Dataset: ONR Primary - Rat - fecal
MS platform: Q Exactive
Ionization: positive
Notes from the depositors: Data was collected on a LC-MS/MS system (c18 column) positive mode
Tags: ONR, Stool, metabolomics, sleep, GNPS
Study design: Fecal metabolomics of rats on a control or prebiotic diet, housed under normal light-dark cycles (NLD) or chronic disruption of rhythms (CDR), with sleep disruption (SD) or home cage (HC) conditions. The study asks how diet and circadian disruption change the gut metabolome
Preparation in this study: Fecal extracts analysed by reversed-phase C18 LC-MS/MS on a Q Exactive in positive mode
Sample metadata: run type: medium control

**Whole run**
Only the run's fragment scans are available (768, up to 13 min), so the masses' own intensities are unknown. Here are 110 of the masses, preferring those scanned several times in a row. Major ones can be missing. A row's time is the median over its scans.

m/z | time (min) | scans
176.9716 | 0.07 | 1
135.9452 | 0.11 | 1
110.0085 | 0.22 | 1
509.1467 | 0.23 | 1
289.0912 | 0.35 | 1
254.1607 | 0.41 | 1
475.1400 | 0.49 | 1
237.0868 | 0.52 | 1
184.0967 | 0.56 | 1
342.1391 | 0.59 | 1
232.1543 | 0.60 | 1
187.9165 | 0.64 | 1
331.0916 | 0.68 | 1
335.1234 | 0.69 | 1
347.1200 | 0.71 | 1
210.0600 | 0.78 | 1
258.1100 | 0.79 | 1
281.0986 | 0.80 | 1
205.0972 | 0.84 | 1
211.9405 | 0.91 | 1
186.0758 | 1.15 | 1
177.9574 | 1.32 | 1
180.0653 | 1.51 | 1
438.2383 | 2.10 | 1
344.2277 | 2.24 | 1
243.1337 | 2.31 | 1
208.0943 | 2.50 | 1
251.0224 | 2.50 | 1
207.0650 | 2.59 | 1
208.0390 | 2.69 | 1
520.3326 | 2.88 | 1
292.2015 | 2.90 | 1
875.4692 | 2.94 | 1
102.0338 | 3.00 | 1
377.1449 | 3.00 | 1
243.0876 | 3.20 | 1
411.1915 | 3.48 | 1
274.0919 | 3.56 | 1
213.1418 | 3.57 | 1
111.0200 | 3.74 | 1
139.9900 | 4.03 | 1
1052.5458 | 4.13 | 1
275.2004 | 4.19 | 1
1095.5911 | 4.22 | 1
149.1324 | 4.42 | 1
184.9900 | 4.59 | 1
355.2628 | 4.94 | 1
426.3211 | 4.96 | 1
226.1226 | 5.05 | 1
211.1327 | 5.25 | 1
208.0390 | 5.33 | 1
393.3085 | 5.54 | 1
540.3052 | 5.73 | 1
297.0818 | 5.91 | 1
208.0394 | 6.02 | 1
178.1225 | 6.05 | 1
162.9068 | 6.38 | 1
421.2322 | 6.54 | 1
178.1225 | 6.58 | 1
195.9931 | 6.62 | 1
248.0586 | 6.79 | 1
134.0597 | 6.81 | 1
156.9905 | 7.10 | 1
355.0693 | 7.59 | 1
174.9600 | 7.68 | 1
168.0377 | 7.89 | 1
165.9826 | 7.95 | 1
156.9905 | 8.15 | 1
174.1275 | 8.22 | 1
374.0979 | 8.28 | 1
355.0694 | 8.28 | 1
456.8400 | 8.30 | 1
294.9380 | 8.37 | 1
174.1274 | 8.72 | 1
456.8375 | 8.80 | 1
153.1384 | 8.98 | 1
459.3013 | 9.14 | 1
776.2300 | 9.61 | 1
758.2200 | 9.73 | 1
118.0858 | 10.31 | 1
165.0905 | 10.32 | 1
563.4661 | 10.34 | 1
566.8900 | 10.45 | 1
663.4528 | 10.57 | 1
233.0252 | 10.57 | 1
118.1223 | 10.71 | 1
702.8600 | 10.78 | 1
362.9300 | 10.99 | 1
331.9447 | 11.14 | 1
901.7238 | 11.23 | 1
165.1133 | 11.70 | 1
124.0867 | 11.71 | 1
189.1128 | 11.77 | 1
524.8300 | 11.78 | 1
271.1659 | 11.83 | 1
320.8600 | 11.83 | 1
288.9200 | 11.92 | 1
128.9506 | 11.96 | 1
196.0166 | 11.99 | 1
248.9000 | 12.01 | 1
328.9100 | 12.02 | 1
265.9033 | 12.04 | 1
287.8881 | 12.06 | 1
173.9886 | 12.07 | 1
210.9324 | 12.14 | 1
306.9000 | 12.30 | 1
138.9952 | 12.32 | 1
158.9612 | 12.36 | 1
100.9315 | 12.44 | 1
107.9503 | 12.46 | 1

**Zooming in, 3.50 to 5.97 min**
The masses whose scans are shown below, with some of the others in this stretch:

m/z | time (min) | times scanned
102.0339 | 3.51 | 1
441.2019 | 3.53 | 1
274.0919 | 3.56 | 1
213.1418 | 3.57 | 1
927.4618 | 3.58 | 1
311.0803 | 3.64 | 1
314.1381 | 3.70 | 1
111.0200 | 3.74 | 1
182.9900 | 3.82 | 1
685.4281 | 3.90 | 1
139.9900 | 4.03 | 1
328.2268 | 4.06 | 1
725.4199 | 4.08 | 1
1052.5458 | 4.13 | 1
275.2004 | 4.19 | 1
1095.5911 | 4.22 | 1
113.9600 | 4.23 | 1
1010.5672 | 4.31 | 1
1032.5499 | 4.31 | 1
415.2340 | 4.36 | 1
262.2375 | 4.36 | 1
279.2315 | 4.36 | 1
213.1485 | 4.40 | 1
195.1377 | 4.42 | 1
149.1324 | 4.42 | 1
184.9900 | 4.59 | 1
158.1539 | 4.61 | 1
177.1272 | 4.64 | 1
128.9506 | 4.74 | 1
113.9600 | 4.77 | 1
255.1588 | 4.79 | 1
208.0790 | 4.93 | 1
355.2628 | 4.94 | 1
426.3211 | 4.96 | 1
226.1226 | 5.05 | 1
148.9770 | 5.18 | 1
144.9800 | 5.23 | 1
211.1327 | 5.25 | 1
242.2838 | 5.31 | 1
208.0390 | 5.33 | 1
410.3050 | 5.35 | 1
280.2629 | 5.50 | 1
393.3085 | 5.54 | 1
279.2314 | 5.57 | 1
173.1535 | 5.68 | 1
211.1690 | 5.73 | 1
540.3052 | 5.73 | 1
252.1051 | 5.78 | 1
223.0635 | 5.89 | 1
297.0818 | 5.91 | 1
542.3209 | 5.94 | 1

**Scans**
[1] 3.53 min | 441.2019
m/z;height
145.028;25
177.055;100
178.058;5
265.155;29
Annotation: Diferuloyl putrescine, C24H28N2O6, [M+H]+, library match (level 2). SMILES C(CCCNC(=O)C=Cc1ccc(O)c(OC)c1)NC(=O)C=Cc1ccc(O)c(OC)c1. Class: Phenols.

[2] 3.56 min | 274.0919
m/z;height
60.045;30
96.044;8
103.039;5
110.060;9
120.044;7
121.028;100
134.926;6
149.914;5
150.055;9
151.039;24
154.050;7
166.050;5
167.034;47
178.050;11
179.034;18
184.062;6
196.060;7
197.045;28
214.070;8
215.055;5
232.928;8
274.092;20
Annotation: The ion is C11H16NO7+. (p = 1.00) Class: Organooxygen compounds.

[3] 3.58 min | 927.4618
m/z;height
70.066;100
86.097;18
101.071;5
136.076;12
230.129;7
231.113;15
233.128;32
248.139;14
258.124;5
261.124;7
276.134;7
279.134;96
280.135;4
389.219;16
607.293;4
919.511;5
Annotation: Ion C48H63N8O11+, likely [M+H]+ of C48H62N8O11; structure open. (p = 0.93)

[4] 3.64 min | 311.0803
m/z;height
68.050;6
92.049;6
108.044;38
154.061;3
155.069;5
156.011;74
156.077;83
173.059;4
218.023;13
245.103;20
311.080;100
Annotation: Putatively Sulfadimethoxine (C12H14N4O4S, [M+H]+): COc1cc(NS(=O)(=O)c2ccc(N)cc2)nc(OC)n1 Ambiguous: Sulfadoxine (COc1ncnc(NS(=O)(=O)c2ccc(N)cc2)c1OC) fits too. Belongs to Benzene and substituted derivatives.

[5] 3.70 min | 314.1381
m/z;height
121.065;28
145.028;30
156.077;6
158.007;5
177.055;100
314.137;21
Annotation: The ion is C18H20NO4+. (p = 1.00) Class: Phenols.

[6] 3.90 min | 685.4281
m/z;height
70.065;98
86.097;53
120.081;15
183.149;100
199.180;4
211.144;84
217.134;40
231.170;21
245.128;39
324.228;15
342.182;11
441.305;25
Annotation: Ion C36H57N6O7+, likely [M+H]+ of C36H56N6O7; structure open. (p = 0.95) Class: Polypeptides.

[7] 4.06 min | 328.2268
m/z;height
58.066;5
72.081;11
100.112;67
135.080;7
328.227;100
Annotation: Ion C21H30NO2+, likely [M+H]+ of C21H29NO2; structure open. (p = 1.00)

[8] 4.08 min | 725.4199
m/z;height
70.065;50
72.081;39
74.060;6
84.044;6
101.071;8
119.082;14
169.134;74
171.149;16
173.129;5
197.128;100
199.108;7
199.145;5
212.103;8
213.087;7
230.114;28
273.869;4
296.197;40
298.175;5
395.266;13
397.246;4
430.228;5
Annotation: Ion C33H57N8O10+, likely [M+H]+ of C33H56N8O10; structure open. (p = 0.93)

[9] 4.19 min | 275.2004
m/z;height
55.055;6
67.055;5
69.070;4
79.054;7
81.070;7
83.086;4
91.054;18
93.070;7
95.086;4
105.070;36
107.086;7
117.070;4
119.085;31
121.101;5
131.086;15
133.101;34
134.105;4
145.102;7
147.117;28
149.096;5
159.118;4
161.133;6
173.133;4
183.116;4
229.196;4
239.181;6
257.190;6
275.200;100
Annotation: The ion is C18H27O2+. (p = 1.00) Class: Fatty Acyls.

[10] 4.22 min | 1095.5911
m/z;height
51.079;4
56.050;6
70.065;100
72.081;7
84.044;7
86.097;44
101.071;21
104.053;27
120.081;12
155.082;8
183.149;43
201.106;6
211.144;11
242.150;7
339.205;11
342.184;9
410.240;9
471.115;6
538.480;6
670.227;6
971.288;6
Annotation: By mass alone: 155.082 C7H11N2O2+, 120.081 C8H10N+, 101.071 C4H9N2O+, 86.097 C5H12N+, 70.065 C4H8N+.

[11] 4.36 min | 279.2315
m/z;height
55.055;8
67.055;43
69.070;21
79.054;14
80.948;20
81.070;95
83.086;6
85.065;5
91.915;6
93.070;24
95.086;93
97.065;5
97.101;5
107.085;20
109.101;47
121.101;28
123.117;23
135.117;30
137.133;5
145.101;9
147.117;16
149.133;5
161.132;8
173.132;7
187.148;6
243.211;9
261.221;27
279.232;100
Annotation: The ion is C18H31O2+. (p = 1.00) Class: Fatty Acyls.

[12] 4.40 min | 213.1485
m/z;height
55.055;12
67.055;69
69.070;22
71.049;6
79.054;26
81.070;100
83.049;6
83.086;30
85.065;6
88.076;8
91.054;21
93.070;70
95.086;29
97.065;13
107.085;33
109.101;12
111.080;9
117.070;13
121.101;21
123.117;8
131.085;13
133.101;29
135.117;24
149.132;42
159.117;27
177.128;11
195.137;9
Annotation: [M+H-H2O]+, C12H22O4, O=C(O)CCCCCCCCCCC(=O)O, Dodecanedioic acid [level 2] Chain, branch and double-bond positions are not determined. Class: Fatty Acyls.

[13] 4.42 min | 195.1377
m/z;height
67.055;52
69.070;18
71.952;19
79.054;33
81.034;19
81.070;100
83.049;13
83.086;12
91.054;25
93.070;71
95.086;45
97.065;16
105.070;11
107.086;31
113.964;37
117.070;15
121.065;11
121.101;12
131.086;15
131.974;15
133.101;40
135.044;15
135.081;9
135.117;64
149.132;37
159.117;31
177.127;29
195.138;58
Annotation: Comes out with scan 12, and the two masses fit one molecule, C12H22O4, as [M+H-H2O]+ there and [M+H-2H2O]+ here. That would make the ion C12H19O2+.

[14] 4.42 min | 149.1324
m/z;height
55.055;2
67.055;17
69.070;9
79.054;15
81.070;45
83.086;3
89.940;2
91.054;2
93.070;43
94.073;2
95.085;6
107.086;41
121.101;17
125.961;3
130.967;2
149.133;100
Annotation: The ion is C11H17+. (p = 1.00)

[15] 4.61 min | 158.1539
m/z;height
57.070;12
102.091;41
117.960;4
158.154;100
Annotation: Ion C9H20NO+, likely [M+H]+ of C9H19NO; structure open. (p = 0.97)

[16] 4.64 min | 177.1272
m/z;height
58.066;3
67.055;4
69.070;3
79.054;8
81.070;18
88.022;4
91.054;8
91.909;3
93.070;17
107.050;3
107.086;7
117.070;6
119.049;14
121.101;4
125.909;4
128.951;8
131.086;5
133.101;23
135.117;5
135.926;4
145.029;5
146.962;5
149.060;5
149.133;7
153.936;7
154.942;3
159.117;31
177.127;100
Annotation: The ion is C12H17O+. (p = 1.00)

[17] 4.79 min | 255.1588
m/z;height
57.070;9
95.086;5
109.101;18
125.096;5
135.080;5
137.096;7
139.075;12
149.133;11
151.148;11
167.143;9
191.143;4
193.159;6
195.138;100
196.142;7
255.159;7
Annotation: Ion C14H23O4+, likely [M+H]+ of C14H22O4; structure open. (p = 0.91)

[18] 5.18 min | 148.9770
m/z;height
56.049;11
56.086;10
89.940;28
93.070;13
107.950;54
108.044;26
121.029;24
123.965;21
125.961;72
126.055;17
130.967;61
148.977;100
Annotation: Probably not a sample metabolite as such: iron adduct ion, FeC2H7NO3+. (p = 0.97)

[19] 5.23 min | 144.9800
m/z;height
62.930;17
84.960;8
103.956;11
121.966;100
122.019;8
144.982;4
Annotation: Reads as inorganic or metal-containing ion. (p = 0.80)

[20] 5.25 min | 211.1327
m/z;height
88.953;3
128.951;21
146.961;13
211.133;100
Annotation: Best ion formula, uncertain: C12H19O3+. This scan alone may not settle the call.

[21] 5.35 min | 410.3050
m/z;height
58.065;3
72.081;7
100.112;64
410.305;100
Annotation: The ion is C27H40NO2+. (p = 0.95)

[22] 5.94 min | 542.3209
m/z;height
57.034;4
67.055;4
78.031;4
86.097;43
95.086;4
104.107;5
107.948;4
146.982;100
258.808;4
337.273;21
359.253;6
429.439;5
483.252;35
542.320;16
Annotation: Ion C26H50NNaO7P+, likely [M+Na]+ of C26H50NO7P; structure open. (p = 0.95) Class: Glycerophospholipids.

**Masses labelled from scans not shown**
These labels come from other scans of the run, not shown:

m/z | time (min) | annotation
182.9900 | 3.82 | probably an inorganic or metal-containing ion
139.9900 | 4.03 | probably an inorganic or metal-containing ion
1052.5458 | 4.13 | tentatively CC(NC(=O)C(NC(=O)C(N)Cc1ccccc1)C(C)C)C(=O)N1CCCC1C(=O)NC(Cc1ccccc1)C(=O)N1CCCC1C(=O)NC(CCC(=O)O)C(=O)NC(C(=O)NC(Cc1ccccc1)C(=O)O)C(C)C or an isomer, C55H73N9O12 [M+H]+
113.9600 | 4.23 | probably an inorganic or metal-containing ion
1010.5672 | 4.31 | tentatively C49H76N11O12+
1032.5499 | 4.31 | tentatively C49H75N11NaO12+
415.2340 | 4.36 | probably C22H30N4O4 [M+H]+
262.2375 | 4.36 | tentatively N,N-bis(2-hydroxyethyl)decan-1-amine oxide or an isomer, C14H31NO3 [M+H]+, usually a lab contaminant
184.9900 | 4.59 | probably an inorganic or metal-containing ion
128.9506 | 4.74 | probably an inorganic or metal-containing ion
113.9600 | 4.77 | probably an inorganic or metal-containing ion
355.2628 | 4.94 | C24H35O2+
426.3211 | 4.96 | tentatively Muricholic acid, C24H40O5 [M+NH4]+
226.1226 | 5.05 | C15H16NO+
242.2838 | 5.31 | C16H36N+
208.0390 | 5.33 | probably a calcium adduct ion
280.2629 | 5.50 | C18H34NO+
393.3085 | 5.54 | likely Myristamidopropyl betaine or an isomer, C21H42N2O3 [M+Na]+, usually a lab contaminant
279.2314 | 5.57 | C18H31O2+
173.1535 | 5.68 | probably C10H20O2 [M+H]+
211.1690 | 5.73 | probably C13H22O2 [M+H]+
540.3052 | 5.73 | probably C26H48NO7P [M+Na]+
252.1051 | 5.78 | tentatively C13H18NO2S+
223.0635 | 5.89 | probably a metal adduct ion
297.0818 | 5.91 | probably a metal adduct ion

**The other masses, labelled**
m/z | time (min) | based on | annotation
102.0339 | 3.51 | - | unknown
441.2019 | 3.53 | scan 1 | putatively Diferuloyl putrescine, C24H28N2O6 [M+H]+
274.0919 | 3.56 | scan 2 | C11H16NO7+
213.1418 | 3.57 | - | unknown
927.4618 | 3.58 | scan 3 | probably C48H62N8O11 [M+H]+
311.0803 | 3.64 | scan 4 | putatively Sulfadimethoxine or an isomer, C12H14N4O4S [M+H]+, often an added standard
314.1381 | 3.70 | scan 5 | C18H20NO4+
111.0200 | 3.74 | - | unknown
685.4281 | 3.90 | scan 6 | probably C36H56N6O7 [M+H]+
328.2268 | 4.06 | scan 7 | probably C21H29NO2 [M+H]+
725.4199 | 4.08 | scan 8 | probably C33H56N8O10 [M+H]+
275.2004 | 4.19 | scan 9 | C18H27O2+
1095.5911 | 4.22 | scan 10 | unknown
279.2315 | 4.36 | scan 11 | C18H31O2+
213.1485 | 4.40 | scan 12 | putatively Dodecanedioic acid or an isomer, C12H22O4 [M+H-H2O]+
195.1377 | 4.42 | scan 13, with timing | probably [M+H-2H2O]+ of the molecule that gives 213.1485 (putatively Dodecanedioic acid or an isomer)
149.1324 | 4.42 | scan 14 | C11H17+
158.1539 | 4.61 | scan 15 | probably C9H19NO [M+H]+
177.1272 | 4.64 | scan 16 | C12H17O+
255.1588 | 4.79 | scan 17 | probably C14H22O4 [M+H]+
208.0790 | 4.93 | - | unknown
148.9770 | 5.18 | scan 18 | probably an iron adduct ion
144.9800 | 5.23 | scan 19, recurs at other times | probably an inorganic or metal-containing ion (perhaps background, or a peak's tail)
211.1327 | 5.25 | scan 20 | tentatively C12H19O3+
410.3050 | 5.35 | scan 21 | C27H40NO2+
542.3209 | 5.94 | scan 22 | probably C26H50NO7P [M+Na]+

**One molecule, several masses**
- At 4.40 min, 2 masses probably come from one molecule, putatively Dodecanedioic acid or an isomer (C12H22O4): 213.1485 [M+H-H2O]+ and 195.1377 [M+H-2H2O]+.